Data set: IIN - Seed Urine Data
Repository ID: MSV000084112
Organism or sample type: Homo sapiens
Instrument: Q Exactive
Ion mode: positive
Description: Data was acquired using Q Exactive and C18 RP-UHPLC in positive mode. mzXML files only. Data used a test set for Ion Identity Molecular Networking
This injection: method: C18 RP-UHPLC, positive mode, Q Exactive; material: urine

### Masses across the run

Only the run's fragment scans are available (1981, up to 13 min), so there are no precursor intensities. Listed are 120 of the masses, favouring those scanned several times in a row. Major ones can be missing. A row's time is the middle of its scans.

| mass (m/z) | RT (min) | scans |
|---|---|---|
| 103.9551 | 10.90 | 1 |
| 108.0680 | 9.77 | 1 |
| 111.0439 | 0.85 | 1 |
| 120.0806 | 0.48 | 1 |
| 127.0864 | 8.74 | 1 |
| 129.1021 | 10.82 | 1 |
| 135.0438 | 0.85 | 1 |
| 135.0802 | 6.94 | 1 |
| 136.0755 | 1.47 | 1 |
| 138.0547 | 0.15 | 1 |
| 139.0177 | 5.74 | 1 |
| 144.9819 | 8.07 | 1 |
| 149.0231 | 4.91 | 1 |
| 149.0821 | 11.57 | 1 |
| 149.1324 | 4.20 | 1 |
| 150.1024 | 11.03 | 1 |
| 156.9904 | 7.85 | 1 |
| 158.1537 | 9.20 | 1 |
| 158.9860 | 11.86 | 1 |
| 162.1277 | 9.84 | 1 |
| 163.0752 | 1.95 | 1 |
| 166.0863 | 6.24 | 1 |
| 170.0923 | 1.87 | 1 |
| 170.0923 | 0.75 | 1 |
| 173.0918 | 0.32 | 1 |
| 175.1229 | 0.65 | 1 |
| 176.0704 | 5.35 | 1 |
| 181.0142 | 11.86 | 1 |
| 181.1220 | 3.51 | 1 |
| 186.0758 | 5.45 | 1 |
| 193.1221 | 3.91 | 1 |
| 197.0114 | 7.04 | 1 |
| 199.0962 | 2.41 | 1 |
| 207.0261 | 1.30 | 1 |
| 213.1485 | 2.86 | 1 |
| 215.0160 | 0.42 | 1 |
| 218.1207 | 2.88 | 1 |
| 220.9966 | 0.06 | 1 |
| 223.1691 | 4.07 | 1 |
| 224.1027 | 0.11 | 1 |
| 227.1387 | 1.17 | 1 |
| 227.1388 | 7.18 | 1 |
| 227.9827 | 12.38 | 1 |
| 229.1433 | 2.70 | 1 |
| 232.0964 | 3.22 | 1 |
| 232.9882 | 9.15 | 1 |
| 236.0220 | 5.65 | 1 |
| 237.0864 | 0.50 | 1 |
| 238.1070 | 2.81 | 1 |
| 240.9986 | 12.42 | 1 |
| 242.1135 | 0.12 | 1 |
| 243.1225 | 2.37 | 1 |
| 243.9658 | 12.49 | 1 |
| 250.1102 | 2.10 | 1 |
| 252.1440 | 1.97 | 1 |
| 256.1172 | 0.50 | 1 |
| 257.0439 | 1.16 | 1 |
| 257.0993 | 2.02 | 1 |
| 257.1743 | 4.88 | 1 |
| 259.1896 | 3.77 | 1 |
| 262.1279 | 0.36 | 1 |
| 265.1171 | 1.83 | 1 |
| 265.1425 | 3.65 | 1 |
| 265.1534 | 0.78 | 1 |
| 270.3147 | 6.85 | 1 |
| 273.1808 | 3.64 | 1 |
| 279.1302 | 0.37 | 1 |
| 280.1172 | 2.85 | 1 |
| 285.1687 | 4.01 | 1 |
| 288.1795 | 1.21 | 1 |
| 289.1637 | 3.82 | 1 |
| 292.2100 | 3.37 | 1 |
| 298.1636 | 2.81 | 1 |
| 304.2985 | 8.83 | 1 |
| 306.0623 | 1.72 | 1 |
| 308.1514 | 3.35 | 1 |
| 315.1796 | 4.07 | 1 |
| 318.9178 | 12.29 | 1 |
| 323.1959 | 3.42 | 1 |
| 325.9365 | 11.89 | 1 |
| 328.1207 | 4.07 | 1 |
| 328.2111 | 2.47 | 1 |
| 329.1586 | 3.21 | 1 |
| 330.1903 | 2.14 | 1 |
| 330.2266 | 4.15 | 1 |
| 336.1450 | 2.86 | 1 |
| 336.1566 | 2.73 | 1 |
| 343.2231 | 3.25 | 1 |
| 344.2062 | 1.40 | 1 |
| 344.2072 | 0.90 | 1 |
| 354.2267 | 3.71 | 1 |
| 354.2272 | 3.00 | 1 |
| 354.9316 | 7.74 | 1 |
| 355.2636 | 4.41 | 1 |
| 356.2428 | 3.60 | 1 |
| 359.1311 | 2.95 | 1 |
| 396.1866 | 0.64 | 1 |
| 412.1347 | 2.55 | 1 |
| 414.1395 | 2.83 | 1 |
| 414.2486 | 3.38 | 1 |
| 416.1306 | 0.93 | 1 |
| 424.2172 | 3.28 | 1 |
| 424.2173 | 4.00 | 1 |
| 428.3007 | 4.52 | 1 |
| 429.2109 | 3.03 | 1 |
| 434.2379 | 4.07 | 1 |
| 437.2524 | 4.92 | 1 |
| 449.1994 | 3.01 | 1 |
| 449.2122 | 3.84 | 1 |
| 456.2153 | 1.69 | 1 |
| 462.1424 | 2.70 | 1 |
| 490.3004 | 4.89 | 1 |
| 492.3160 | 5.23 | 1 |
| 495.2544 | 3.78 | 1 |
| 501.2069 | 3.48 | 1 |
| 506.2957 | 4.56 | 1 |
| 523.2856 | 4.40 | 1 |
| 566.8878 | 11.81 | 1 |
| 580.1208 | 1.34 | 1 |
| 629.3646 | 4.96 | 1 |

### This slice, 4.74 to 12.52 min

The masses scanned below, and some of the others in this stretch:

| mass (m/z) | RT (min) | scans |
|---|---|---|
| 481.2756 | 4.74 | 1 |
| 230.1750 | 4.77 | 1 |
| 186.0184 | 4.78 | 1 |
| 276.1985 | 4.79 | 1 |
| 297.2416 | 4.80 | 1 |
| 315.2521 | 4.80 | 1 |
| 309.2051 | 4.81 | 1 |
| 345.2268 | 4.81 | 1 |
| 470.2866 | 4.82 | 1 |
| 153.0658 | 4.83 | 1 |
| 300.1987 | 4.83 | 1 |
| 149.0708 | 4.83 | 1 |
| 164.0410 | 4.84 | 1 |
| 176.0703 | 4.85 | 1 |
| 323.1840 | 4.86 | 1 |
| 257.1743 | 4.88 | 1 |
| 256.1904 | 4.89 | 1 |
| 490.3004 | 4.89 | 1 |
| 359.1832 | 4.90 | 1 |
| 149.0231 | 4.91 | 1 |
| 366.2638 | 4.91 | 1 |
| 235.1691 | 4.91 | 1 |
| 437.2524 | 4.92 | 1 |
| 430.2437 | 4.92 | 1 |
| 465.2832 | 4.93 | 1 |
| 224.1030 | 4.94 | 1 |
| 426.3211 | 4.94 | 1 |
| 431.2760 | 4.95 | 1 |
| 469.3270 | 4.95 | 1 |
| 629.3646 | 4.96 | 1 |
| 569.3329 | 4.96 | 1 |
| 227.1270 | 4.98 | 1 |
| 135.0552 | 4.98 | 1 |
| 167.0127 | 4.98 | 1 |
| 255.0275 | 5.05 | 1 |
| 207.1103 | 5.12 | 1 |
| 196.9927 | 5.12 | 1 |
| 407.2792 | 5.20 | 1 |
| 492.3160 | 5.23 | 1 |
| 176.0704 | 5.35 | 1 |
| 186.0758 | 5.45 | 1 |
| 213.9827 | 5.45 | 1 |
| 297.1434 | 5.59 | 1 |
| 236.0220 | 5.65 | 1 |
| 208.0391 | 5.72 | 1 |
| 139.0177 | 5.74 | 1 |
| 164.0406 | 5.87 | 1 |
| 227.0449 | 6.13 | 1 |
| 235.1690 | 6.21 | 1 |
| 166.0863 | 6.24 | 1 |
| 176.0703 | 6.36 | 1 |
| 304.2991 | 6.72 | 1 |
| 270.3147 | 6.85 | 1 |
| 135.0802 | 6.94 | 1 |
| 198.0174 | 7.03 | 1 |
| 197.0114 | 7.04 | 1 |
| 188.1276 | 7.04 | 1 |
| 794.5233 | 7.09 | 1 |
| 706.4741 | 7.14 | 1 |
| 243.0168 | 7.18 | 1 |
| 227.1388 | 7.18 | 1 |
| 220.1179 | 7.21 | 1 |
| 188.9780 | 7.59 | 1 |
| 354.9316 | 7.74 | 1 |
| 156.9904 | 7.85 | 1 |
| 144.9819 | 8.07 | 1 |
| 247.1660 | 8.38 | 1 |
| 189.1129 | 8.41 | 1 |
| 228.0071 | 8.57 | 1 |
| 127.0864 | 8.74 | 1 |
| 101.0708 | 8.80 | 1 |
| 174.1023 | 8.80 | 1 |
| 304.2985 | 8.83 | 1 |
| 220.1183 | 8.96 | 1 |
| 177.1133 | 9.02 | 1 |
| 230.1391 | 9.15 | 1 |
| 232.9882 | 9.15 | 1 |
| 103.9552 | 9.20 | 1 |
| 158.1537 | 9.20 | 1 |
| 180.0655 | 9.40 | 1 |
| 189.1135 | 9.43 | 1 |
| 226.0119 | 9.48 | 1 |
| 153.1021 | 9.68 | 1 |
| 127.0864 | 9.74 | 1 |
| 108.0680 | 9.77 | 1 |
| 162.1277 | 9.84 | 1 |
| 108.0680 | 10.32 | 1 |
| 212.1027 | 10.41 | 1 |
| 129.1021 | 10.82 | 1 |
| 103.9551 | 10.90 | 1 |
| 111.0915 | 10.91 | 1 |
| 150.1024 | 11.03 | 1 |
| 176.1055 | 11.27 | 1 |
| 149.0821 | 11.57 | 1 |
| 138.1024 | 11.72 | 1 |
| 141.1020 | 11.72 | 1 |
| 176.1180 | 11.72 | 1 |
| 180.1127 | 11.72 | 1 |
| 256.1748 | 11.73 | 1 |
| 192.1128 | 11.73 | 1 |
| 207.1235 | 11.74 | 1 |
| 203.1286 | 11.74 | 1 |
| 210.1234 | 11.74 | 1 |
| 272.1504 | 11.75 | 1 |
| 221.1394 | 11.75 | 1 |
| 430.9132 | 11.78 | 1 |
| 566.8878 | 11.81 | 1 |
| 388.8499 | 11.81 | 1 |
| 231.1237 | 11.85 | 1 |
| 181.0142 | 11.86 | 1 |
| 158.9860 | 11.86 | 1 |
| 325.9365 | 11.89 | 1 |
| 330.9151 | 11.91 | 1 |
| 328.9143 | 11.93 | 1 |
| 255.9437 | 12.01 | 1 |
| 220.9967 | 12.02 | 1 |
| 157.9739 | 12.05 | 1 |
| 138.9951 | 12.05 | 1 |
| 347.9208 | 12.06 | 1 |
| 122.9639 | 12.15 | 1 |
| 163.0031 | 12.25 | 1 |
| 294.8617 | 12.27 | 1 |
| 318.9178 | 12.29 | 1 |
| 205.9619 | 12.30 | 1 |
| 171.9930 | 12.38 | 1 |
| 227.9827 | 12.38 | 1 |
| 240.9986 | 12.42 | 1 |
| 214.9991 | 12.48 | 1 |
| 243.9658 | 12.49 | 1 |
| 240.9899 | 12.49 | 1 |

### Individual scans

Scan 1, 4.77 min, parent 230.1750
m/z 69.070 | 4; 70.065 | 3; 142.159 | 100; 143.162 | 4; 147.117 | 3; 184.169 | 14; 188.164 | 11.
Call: Likely 2-acetamidodecanoic acid, CCCCCCCCC(NC(C)=O)C(=O)O (C12H23NO3, [M+H]+). Likely class: Carboxylic acids and derivatives.
Ranked candidates for C12H23NO3 [M+H]+:
- 2-acetamidodecanoic acid, CCCCCCCCC(NC(C)=O)C(=O)O: 74%
- other: 26%
Peak assignments:
- m/z 69.070 C5H9+ (loss of C7H15NO3)
- m/z 142.159 C9H20N+ (loss of C3H4O3)
- m/z 184.169 C11H22NO+ (loss of CH2O2)
- m/z 188.164 C10H22NO2+ (loss of C2H2O)

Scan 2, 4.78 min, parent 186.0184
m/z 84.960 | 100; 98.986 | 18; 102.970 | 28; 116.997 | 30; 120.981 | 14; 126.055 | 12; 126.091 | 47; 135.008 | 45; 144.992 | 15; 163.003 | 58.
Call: Best ion formula, uncertain: C10H4NO3+. May be an in-source fragment. Some main peaks are unassigned, so the spectrum may be mixed.

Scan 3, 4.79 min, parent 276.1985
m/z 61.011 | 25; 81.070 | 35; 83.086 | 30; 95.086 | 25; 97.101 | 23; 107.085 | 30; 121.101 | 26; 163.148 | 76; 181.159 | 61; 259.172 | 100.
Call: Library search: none. Formula candidates: C14H30NO2S+ 0.86. Top candidate: [M+H]+ of C14H29NO2S. Under C14H30NO2S+: fragments: 259.172 C14H27O2S+, 181.159 C12H21O+, 163.148 C12H19+, 121.101 C9H13+, 107.085 C8H11+, 97.101 C7H13+, 95.086 C7H11+, 83.086 C6H11+, 81.070 C6H9+, 61.011 C2H5S+. Precursor loses NH3 to 259.172.

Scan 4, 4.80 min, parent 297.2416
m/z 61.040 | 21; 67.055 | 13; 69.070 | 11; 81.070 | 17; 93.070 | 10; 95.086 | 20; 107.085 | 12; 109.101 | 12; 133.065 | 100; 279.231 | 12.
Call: Ion formula C18H33O3+; adduct and structure open. This scan alone may not settle the call.
Peak assignments:
- m/z 67.055 C5H7+
- m/z 69.070 C5H9+
- m/z 81.070 C6H9+
- m/z 93.070 C7H9+
- m/z 95.086 C7H11+
- m/z 107.085 C8H11+ (loss of C10H22O3)
- m/z 109.101 C8H13+ (loss of C10H20O3)
- m/z 133.065 C9H9O+
- m/z 279.231 C18H31O2+ (loss of H2O)

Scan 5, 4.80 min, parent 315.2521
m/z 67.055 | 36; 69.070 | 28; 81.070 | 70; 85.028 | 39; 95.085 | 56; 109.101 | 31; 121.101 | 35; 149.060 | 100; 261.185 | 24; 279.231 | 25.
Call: Best ion formula, uncertain: C18H35O4+.
Peak assignments:
- m/z 67.055 C5H7+
- m/z 69.070 C5H9+
- m/z 81.070 C6H9+
- m/z 85.028 C4H5O2+
- m/z 95.085 C7H11+
- m/z 109.101 C8H13+
- m/z 121.101 C9H13+
- m/z 279.231 C18H31O2+ (loss of 2 H2O)

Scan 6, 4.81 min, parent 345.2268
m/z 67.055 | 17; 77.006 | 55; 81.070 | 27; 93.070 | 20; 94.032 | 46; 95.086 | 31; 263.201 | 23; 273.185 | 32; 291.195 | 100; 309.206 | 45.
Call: Ion C18H33O6+, likely [M+H]+ of C18H32O6; structure open.
Peak assignments:
- m/z 67.055 C5H7+
- m/z 81.070 C6H9+
- m/z 93.070 C7H9+
- m/z 95.086 C7H11+
- m/z 263.201 C17H27O2+
- m/z 273.185 C18H25O2+
- m/z 291.195 C18H27O3+ (loss of 3 H2O)
- m/z 309.206 C18H29O4+ (loss of 2 H2O)

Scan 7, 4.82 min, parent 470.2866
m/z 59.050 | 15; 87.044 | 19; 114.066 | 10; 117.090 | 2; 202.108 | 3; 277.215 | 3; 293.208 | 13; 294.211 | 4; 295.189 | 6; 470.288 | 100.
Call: Ion C26H41NNaO5+, likely [M+Na]+ of C26H41NO5; structure open. Another ion of the same compound would help confirm this.
Peak assignments:
- m/z 59.050 C3H7O+
- m/z 87.044 C4H7O2+
- m/z 117.090 C6H13O2+
- m/z 202.108 C9H16NO4+
- m/z 293.208 C16H30NaO3+ (loss of C10H11NO2)
- m/z 470.288 C26H41NNaO5+ precursor

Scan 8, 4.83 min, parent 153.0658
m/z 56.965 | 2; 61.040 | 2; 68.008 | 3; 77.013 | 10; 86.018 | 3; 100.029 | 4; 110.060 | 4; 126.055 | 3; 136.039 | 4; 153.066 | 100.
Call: Likely N1-Methyl-2-pyridone-5-carboxamide, Cn1cc(C(N)=O)ccc1=O (C7H8N2O2, [M+H]+).
Ranked candidates for C7H8N2O2 [M+H]+:
- N1-Methyl-2-pyridone-5-carboxamide, Cn1cc(C(N)=O)ccc1=O: 86%
- other: 14%
Peak assignments:
- m/z 77.013 C4HN2+ (loss of C3H8O2)
- m/z 110.060 C6H8NO+ (loss of HNCO)
- m/z 126.055 C6H8NO2+ (loss of HCN)
- m/z 136.039 C7H6NO2+ (loss of NH3)
- m/z 153.066 C7H9N2O2+ precursor

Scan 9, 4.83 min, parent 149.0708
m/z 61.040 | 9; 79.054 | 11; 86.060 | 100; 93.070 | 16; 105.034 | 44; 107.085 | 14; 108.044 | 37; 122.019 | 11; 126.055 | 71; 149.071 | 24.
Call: Best ion formula, uncertain: C8H9N2O+.

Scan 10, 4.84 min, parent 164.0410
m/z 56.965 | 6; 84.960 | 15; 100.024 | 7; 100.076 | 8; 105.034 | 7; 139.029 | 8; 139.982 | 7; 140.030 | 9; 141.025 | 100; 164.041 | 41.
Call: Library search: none. No formula scored well.

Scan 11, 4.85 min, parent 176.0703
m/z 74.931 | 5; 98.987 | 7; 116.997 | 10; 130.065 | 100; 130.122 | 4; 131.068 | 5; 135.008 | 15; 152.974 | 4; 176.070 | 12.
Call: Tentatively Indole-3-acetic acid, O=C(O)Cc1c[nH]c2ccccc12 (C10H9NO2, [M+H]+).
Ranked candidates for C10H9NO2 [M+H]+:
- Indole-3-acetic acid, O=C(O)Cc1c[nH]c2ccccc12: 56%
- other: 44%
Peak assignments:
- m/z 130.065 C9H8N+ (loss of CH2O2)
- m/z 176.070 C10H10NO2+ precursor

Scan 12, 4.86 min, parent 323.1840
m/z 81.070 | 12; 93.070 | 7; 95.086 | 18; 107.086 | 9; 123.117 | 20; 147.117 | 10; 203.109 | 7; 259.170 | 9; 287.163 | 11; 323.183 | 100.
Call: Best ion formula, uncertain: C18H27O5+. Another ion of the same compound would help confirm this.
Peak assignments:
- m/z 81.070 C6H9+
- m/z 93.070 C7H9+
- m/z 95.086 C7H11+
- m/z 107.086 C8H11+
- m/z 123.117 C9H15+
- m/z 147.117 C11H15+ (loss of C7H12O5)
- m/z 259.170 C17H23O2+ (loss of CH2O2 + H2O)
- m/z 287.163 C18H23O3+ (loss of 2 H2O)
- m/z 323.183 C18H27O5+ precursor

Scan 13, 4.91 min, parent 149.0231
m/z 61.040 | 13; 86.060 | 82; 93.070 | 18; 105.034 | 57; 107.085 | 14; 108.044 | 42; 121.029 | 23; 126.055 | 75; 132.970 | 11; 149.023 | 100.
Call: Ion formula C8H5O3+; adduct and structure open. This scan alone may not settle the call.

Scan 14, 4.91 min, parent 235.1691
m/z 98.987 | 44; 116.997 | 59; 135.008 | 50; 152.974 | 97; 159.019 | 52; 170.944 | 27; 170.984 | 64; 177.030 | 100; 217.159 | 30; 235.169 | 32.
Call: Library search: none. No formula scored well. Precursor loses H2O to 217.159.

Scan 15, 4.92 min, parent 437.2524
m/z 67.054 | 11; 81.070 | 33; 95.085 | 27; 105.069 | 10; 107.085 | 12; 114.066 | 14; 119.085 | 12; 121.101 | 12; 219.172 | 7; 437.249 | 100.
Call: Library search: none. No formula scored well. Small ions: 121.101 C9H13+, 119.085 C9H11+, 114.066 C4H8N3O+, 107.085 C8H11+, 105.069 C8H9+, 95.085 C7H11+, 81.070 C6H9+, 67.054 C5H7+.

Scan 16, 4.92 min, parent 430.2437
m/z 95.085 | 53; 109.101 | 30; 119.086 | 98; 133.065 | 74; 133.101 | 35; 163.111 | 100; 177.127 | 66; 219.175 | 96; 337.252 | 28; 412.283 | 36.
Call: Best ion formula, uncertain: C21H36NO8+.
Peak assignments:
- m/z 95.085 C7H11+
- m/z 109.101 C8H13+
- m/z 119.086 C9H11+
- m/z 133.065 C9H9O+
- m/z 133.101 C10H13+
- m/z 163.111 C11H15O+
- m/z 177.127 C12H17O+
- m/z 219.175 C15H23O+

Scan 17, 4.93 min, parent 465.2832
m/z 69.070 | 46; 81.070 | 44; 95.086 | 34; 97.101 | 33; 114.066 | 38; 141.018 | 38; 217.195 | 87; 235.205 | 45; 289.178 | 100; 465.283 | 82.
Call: Best ion formula, uncertain: C26H41O7+. This scan alone may not settle the call.
Peak assignments:
- m/z 69.070 C5H9+
- m/z 81.070 C6H9+
- m/z 95.086 C7H11+
- m/z 97.101 C7H13+
- m/z 141.018 C6H5O4+
- m/z 217.195 C16H25+
- m/z 235.205 C16H27O+
- m/z 465.283 C26H41O7+ precursor

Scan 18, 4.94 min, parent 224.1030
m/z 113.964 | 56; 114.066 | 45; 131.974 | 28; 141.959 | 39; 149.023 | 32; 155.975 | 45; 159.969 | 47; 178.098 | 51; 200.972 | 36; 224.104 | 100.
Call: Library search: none. No formula scored well. Precursor loses CH2O2 to 178.098. Small ions: 114.066 C4H8N3O+.

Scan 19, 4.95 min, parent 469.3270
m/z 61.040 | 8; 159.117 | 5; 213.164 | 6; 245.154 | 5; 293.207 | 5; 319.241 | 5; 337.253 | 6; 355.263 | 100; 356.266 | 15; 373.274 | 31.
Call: Ion C25H45N2O6+, likely [M+NH4]+ of C25H41NO6; structure open.
Ranked candidates for C25H41NO6 [M+NH4]+:
- CC(CCC(=O)O)C1CCC2C3C(O)CC4CC(OC(N)=O)CCC4(C)C3CC(O)C12C (in silico): 22%
- other: 78%
Peak assignments:
- m/z 159.117 C12H15+
- m/z 213.164 C16H21+
- m/z 245.154 C16H21O2+
- m/z 293.207 C13H29N2O5+ (loss of C12H16O)
- m/z 319.241 C24H31+
- m/z 337.253 C24H33O+
- m/z 355.263 C24H35O2+
- m/z 373.274 C24H37O3+

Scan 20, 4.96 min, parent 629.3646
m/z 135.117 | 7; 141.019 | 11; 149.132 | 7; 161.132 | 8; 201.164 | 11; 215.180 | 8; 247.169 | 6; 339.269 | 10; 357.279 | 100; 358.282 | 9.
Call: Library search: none. Formula candidates: C34H54NaO9+ 0.14; C31H53N2O11+ 0.14; C36H53O9+ 0.11. Small ions: 161.132 C12H17+, 149.132 C11H17+, 141.019 C6H5O4+, 135.117 C10H15+.

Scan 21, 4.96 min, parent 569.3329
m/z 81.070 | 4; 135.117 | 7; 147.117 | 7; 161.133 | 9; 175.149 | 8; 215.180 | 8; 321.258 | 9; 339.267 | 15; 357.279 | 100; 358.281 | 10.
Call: [M+H]+ of C30H48O10; probably CC(CCC(=O)O)C1CCC2C3C(O)CC4CC(OC5OC(C(=O)O)C(O)C(O)C5O)CCC4(C)C3CCC12C or a near isomer. Likely class: Steroids and steroid derivatives.
Peak assignments:
- m/z 81.070 C6H9+
- m/z 135.117 C10H15+
- m/z 147.117 C11H15+
- m/z 161.133 C12H17+
- m/z 175.149 C13H19+
- m/z 215.180 C16H23+
- m/z 339.267 C24H35O+
- m/z 357.279 C24H37O2+

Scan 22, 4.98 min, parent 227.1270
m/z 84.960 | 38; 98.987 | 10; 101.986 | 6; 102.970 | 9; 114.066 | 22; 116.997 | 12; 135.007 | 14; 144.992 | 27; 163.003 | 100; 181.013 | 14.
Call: Best ion formula, uncertain: C12H19O4+. This spectrum alone may not be enough to confirm it. Some main peaks are unassigned, so the spectrum may be mixed.

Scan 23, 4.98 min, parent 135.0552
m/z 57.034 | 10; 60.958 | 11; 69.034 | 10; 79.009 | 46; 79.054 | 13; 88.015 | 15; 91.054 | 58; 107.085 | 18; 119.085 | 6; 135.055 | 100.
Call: Ion formula C7H7N2O+; adduct and structure open. This scan alone may not settle the call.

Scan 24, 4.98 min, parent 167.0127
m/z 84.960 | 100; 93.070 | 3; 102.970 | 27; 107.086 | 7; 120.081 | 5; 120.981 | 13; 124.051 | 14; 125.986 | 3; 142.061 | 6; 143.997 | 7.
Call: Likely inorganic or metal-containing ion. This scan alone may not settle the call.

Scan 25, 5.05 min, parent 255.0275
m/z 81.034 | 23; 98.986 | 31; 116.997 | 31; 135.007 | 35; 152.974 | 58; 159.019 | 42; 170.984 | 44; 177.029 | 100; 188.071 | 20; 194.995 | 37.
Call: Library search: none. Formula candidates: C9H8ClN4O3+ 0.18. Small ions: 81.034 C5H5O+.

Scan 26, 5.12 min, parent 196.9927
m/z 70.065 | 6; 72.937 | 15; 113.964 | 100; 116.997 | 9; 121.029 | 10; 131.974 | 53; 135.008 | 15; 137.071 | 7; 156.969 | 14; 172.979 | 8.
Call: Likely inorganic or metal-containing ion.

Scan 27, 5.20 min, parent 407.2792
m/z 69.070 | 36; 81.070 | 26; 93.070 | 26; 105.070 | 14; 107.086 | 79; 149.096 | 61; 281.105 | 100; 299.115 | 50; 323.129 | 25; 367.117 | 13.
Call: Best ion formula, uncertain: C24H39O5+.
Peak assignments:
- m/z 69.070 C5H9+
- m/z 81.070 C6H9+
- m/z 93.070 C7H9+
- m/z 105.070 C8H9+
- m/z 107.086 C8H11+
- m/z 149.096 C10H13O+

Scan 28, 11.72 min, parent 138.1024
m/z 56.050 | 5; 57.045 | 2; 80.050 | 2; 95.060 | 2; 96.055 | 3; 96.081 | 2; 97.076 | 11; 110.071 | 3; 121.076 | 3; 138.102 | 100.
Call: Ion formula C7H12N3+; adduct and structure open.
Peak assignments:
- m/z 56.050 C3H6N+ (loss of C4H6N2)
- m/z 57.045 C2H5N2+ (loss of C5H7N)
- m/z 80.050 C5H6N+ (loss of C2H6N2)
- m/z 95.060 C5H7N2+ (loss of C2H5N)
- m/z 96.055 C4H6N3+ (loss of C3H6)
- m/z 96.081 C6H10N+ (loss of CH2N2)
- m/z 97.076 C5H9N2+ (loss of C2H3N)
- m/z 110.071 C5H8N3+ (loss of C2H4)
- m/z 121.076 C7H9N2+ (loss of NH3)
- m/z 138.102 C7H12N3+ precursor

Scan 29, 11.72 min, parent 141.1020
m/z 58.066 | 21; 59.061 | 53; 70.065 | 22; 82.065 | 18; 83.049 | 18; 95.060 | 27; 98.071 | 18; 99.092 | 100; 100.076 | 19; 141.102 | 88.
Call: Ion formula C7H13N2O+; adduct and structure open.
Peak assignments:
- m/z 58.066 C3H8N+ (loss of C4H5NO)
- m/z 59.061 C2H7N2+ (loss of C5H6O)
- m/z 70.065 C4H8N+ (loss of C3H5NO)
- m/z 82.065 C5H8N+ (loss of C2H5NO)
- m/z 83.049 C5H7O+ (loss of C2H6N2)
- m/z 95.060 C5H7N2+ (loss of C2H6O)
- m/z 99.092 C5H11N2+ (loss of C2H2O)
- m/z 100.076 C5H10NO+ (loss of C2H3N)
- m/z 141.102 C7H13N2O+ precursor

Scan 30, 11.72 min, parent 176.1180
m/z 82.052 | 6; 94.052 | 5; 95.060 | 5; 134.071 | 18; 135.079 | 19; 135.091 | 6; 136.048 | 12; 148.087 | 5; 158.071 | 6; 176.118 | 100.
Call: Ion formula C10H14N3+; adduct and structure open.
Peak assignments:
- m/z 94.052 C5H6N2+•
- m/z 95.060 C5H7N2+ (loss of C5H7N)
- m/z 134.071 C7H8N3+ (loss of C3H6)
- m/z 135.079 C7H9N3+•
- m/z 135.091 C8H11N2+ (loss of C2H3N)
- m/z 148.087 C8H10N3+ (loss of C2H4)
- m/z 176.118 C10H14N3+ precursor

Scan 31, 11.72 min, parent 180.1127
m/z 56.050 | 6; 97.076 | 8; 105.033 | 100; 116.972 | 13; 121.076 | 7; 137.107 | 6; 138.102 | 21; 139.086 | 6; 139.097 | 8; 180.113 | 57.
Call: Ion formula C9H14N3O+; adduct and structure open.
Peak assignments:
- m/z 56.050 C3H6N+ (loss of C6H8N2O)
- m/z 97.076 C5H9N2+ (loss of C4H5NO)
- m/z 105.033 C7H5O+ (loss of C2H9N3)
- m/z 121.076 C7H9N2+ (loss of C2H5NO)
- m/z 137.107 C8H13N2+ (loss of HNCO)
- m/z 138.102 C7H12N3+ (loss of C2H2O)
- m/z 139.086 C7H11N2O+ (loss of C2H3N)
- m/z 180.113 C9H14N3O+ precursor

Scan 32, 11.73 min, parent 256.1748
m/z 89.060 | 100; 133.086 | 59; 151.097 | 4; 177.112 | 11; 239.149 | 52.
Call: pentaethylene glycol, OCCOCCOCCOCCOCCO; C10H22O6, [M+NH4]+. No standard was run. Likely class: Organooxygen compounds.
Ranked candidates for C10H22O6 [M+NH4]+:
- pentaethylene glycol, OCCOCCOCCOCCOCCO: 91%
- other: 9%
Peak assignments:
- m/z 89.060 C4H9O2+ from *CCOCCO
- m/z 133.086 C6H13O3+ from *CCOCCOCCO
- m/z 151.097 C6H15O4+ from *OCCOCCOCCO
- m/z 177.112 C8H17O4+ from *CCOCCOCCOCCO
- m/z 239.149 C10H23O6+ (loss of NH3)

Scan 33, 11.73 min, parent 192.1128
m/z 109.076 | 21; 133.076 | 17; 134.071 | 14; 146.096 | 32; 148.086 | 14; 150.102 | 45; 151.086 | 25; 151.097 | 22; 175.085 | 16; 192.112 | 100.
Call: Ion formula C10H14N3O+; adduct and structure open.
Peak assignments:
- m/z 109.076 C6H9N2+ (loss of C4H5NO)
- m/z 133.076 C8H9N2+ (loss of C2H5NO)
- m/z 134.071 C7H8N3+ (loss of C3H6O)
- m/z 148.086 C8H10N3+ (loss of C2H4O)
- m/z 150.102 C8H12N3+ (loss of C2H2O)
- m/z 151.086 C8H11N2O+ (loss of C2H3N)
- m/z 192.112 C10H14N3O+ precursor

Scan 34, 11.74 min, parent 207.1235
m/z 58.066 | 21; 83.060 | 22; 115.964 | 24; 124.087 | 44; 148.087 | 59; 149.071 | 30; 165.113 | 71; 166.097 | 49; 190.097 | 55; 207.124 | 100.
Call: Ion formula C10H15N4O+; adduct and structure open.
Peak assignments:
- m/z 58.066 C3H8N+ (loss of C7H7N3O)
- m/z 83.060 C4H7N2+ (loss of C6H8N2O)
- m/z 124.087 C6H10N3+ (loss of C4H5NO)
- m/z 148.087 C8H10N3+ (loss of C2H5NO)
- m/z 149.071 C8H9N2O+ (loss of C2H6N2)
- m/z 165.113 C8H13N4+ (loss of C2H2O)
- m/z 166.097 C8H12N3O+ (loss of C2H3N)
- m/z 190.097 C10H12N3O+ (loss of NH3)
- m/z 207.124 C10H15N4O+ precursor

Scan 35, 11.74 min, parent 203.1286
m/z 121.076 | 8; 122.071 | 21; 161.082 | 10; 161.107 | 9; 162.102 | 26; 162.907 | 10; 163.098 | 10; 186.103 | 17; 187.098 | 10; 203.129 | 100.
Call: Ion formula C11H15N4+; adduct and structure open.
Peak assignments:
- m/z 121.076 C7H9N2+ (loss of C4H6N2)
- m/z 122.071 C6H8N3+ (loss of C5H7N)
- m/z 161.082 C8H9N4+ (loss of C3H6)
- m/z 161.107 C10H13N2+ (loss of CH2N2)
- m/z 162.102 C9H12N3+ (loss of C2H3N)
- m/z 163.098 C8H11N4+ (loss of C3H4)
- m/z 186.103 C11H12N3+ (loss of NH3)
- m/z 187.098 C10H11N4+ (loss of CH4)
- m/z 203.129 C11H15N4+ precursor

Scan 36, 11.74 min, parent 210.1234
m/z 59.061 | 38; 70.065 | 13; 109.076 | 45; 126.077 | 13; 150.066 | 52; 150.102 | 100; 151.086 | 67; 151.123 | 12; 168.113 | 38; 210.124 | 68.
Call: Ion C10H16N3O2+, likely [M+H]+ of C10H15N3O2; structure open.
Peak assignments:
- m/z 59.061 C2H7N2+ (loss of C8H9NO2)
- m/z 70.065 C4H8N+ (loss of C6H8N2O2)
- m/z 109.076 C6H9N2+ (loss of C4H7NO2)
- m/z 150.066 C7H8N3O+ (loss of C3H8O)
- m/z 150.102 C8H12N3+ (loss of C2H4O2)
- m/z 151.086 C8H11N2O+ (loss of C2H5NO)
- m/z 151.123 C9H15N2+ (loss of CHNO2)
- m/z 168.113 C8H14N3O+ (loss of C2H2O)
- m/z 210.124 C10H16N3O2+ precursor

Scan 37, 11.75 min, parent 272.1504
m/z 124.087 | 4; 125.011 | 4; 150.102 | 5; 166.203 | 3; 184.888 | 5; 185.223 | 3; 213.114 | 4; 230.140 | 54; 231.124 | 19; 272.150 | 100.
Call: Ion formula C14H18N5O+; adduct and structure open. Another ion of the same compound would help confirm this.
Peak assignments:
- m/z 124.087 C6H10N3+ (loss of C8H8N2O)
- m/z 150.102 C8H12N3+ (loss of C6H6N2O)
- m/z 230.140 C12H16N5+ (loss of C2H2O)
- m/z 231.124 C12H15N4O+ (loss of C2H3N)
- m/z 272.150 C14H18N5O+ precursor

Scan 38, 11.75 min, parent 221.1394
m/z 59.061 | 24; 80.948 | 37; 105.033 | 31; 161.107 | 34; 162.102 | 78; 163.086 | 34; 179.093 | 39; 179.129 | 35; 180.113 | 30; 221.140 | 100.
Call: Ion formula C11H17N4O+; adduct and structure open. Another ion of the same compound would help confirm this.
Peak assignments:
- m/z 59.061 C2H7N2+ (loss of C9H10N2O)
- m/z 105.033 C7H5O+ (loss of C4H12N4)
- m/z 161.107 C10H13N2+ (loss of CH4N2O)
- m/z 162.102 C9H12N3+ (loss of C2H5NO)
- m/z 163.086 C9H11N2O+ (loss of C2H6N2)
- m/z 179.093 C8H11N4O+ (loss of C3H6)
- m/z 179.129 C9H15N4+ (loss of C2H2O)
- m/z 180.113 C9H14N3O+ (loss of C2H3N)
- m/z 221.140 C11H17N4O+ precursor

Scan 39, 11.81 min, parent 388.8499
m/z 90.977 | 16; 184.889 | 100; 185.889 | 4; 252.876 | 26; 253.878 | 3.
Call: Likely inorganic or metal-containing ion.

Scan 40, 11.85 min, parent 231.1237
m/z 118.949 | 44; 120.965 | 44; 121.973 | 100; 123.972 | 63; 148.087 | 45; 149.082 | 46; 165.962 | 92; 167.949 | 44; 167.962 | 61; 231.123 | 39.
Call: Ion formula C12H15N4O+; adduct and structure open. This scan alone may not settle the call. Some main peaks are unassigned, so the spectrum may be mixed.

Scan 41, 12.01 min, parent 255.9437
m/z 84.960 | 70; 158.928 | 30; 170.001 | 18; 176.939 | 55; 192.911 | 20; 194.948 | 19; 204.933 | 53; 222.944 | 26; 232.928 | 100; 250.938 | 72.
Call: Likely inorganic or metal-containing ion.

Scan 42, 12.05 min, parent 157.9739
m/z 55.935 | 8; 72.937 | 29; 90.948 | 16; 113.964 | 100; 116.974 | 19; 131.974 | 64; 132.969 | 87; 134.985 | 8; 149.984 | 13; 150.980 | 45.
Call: Likely inorganic or metal-containing ion.

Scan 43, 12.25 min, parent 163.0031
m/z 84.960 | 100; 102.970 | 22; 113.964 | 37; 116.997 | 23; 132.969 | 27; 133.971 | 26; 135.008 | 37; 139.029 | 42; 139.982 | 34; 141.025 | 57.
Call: Likely inorganic or metal-containing ion.

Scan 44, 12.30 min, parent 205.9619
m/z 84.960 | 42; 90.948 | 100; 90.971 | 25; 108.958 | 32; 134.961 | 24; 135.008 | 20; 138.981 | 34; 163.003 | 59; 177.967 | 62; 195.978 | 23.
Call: Likely inorganic or metal-containing ion.

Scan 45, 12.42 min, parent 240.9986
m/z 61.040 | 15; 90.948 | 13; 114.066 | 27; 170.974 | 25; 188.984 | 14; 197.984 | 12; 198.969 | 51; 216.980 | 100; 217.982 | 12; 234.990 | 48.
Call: Likely inorganic or metal-containing ion.

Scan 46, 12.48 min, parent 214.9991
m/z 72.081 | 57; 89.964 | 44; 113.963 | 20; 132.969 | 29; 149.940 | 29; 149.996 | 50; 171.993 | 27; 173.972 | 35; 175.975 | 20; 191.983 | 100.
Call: Likely inorganic or metal-containing ion.

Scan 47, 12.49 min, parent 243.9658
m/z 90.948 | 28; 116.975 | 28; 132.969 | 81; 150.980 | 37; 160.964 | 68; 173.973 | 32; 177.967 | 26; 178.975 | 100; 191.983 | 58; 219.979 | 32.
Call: Likely inorganic or metal-containing ion.

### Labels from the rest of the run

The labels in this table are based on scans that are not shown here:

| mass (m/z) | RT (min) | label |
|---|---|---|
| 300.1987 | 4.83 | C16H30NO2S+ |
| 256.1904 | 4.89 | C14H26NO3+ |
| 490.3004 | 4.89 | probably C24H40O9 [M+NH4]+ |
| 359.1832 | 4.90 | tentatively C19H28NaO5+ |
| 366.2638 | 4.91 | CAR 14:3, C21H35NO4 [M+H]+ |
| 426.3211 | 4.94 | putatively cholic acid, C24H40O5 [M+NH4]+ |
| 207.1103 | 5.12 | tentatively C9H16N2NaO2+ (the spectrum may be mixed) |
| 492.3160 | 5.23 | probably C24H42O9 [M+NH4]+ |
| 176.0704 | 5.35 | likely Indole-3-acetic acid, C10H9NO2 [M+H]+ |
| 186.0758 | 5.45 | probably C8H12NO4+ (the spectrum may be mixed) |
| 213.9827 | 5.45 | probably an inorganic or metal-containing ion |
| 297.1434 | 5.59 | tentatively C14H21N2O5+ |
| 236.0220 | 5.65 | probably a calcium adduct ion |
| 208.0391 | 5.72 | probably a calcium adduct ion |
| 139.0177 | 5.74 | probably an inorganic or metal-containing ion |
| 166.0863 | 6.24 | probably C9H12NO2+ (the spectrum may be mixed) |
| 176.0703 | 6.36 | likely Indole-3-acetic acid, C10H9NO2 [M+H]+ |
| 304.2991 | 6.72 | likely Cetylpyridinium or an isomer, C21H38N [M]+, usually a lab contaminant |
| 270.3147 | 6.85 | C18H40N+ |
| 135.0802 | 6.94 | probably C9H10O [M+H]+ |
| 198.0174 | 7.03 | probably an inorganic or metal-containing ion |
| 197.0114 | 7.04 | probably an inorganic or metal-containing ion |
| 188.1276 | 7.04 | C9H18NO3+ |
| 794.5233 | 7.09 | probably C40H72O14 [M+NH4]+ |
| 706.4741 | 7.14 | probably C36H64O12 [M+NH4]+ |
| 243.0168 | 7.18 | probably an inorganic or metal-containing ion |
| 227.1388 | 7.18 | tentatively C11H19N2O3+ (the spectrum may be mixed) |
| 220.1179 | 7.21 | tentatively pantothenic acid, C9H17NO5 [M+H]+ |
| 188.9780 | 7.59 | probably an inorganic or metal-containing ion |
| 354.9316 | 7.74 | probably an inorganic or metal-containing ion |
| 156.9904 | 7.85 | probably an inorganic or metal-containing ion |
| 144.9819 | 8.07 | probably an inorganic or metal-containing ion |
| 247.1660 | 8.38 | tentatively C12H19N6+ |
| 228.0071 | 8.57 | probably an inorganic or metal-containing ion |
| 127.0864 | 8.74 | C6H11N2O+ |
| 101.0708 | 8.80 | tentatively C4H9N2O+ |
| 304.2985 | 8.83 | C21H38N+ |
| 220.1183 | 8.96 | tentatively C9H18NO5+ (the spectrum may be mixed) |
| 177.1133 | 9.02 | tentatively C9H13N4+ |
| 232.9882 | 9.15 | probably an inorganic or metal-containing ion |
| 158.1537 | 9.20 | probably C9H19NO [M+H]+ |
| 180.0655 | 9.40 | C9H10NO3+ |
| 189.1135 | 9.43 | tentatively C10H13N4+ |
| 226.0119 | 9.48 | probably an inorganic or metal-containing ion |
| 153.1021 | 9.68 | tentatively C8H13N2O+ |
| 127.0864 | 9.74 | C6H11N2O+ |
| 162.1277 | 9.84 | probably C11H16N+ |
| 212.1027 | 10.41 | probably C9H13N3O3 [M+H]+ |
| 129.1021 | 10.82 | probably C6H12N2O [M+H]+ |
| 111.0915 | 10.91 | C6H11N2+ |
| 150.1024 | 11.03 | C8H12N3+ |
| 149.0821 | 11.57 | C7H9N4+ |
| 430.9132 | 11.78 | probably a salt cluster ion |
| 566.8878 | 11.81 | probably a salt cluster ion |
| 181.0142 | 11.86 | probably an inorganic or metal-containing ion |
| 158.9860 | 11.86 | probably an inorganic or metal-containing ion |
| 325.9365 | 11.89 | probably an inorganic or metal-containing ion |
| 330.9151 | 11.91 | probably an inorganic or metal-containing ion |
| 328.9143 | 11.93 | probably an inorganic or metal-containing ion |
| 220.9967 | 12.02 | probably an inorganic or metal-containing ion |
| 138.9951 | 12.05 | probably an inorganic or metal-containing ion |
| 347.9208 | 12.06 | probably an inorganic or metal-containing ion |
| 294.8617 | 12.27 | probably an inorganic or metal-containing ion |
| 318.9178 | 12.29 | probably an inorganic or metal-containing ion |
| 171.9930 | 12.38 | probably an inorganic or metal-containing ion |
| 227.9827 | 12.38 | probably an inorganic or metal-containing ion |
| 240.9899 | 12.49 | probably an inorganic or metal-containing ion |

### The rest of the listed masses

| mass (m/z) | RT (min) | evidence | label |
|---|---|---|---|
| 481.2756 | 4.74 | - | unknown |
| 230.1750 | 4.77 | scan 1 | likely 2-acetamidodecanoic acid, C12H23NO3 [M+H]+ |
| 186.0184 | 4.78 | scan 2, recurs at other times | tentatively C10H4NO3+ (the spectrum may be mixed) (perhaps background, or a peak's tail) |
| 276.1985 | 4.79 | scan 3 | unknown |
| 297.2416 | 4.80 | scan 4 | probably C18H33O3+ |
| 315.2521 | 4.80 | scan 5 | tentatively C18H35O4+ |
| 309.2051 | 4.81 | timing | probably [M+H-2H2O]+ of the molecule that gives 345.2268 (C18H32O6) |
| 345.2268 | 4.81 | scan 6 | probably C18H32O6 [M+H]+ |
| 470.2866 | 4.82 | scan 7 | probably C26H41NO5 [M+Na]+ |
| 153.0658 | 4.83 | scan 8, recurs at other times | likely N1-Methyl-2-pyridone-5-carboxamide, C7H8N2O2 [M+H]+ (perhaps background, or a peak's tail) |
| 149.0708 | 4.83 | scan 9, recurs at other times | tentatively C8H9N2O+ (perhaps background, or a peak's tail) |
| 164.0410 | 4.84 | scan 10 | unknown |
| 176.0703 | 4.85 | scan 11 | tentatively Indole-3-acetic acid, C10H9NO2 [M+H]+ |
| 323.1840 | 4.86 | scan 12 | tentatively C18H27O5+ |
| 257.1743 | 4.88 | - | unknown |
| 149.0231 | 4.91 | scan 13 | probably C8H5O3+ |
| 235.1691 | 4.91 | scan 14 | unknown |
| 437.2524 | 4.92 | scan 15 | unknown |
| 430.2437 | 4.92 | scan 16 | tentatively C21H36NO8+ |
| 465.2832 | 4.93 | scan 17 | tentatively C26H41O7+ |
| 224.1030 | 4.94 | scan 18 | unknown |
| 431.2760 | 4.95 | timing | probably [M+Na]+ of the molecule that gives 426.3211 (putatively cholic acid) |
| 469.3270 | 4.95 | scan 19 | probably C25H41NO6 [M+NH4]+ |
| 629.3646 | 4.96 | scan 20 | unknown |
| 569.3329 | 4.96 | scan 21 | likely CC(CCC(=O)O)C1CCC2C3C(O)CC4CC(OC5OC(C(=O)O)C(O)C(O)C5O)CCC4(C)C3CCC12C or an isomer, C30H48O10 [M+H]+ |
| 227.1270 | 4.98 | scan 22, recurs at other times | tentatively C12H19O4+ (the spectrum may be mixed) (perhaps background, or a peak's tail) |
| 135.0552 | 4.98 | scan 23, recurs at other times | probably C7H7N2O+ (perhaps background, or a peak's tail) |
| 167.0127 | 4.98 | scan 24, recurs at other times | probably an inorganic or metal-containing ion (perhaps background, or a peak's tail) |
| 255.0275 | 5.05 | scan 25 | unknown |
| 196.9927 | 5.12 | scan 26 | probably an inorganic or metal-containing ion |
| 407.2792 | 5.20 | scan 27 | tentatively C24H39O5+ |
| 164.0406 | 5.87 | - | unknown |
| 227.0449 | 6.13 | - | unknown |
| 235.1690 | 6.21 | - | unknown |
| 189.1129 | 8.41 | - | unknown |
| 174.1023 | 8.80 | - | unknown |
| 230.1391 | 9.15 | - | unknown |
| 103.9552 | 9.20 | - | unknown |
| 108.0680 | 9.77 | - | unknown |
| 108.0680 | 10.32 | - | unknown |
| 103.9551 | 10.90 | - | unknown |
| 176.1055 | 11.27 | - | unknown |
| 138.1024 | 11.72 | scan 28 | C7H12N3+ |
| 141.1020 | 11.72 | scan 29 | C7H13N2O+ |
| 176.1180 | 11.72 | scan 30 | C10H14N3+ |
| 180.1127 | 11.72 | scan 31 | C9H14N3O+ |
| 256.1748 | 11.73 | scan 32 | pentaethylene glycol, C10H22O6 [M+NH4]+, usually a lab contaminant |
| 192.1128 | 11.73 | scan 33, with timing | probably [M+H-H2O]+ of the molecule that gives 210.1234 (C10H15N3O2) |
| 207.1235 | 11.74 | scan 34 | C10H15N4O+ |
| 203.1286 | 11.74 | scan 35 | C11H15N4+ |
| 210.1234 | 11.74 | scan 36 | probably C10H15N3O2 [M+H]+ |
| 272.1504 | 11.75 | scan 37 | probably C14H18N5O+ |
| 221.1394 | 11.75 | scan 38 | probably C11H17N4O+ |
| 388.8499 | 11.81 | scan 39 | probably an inorganic or metal-containing ion |
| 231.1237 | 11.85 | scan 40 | probably C12H15N4O+ (the spectrum may be mixed) |
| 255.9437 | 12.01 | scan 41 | probably an inorganic or metal-containing ion |
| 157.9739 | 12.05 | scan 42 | probably an inorganic or metal-containing ion |
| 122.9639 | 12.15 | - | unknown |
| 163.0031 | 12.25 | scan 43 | probably an inorganic or metal-containing ion |
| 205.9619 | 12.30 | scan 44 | probably an inorganic or metal-containing ion |
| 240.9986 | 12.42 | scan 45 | probably an inorganic or metal-containing ion |
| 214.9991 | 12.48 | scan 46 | probably an inorganic or metal-containing ion |
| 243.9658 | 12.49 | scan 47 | probably an inorganic or metal-containing ion |

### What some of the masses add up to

- At 4.81 min, 2 masses probably come from one molecule, C18H32O6: 345.2268 [M+H]+ and 309.2051 [M+H-2H2O]+.
- At 4.94 min, 2 masses probably come from one molecule, putatively cholic acid (C24H40O5): 426.3211 [M+NH4]+ and 431.2760 [M+Na]+.
- At 11.74 min, 2 masses probably come from one molecule, C10H15N3O2: 210.1234 [M+H]+ and 192.1128 [M+H-H2O]+.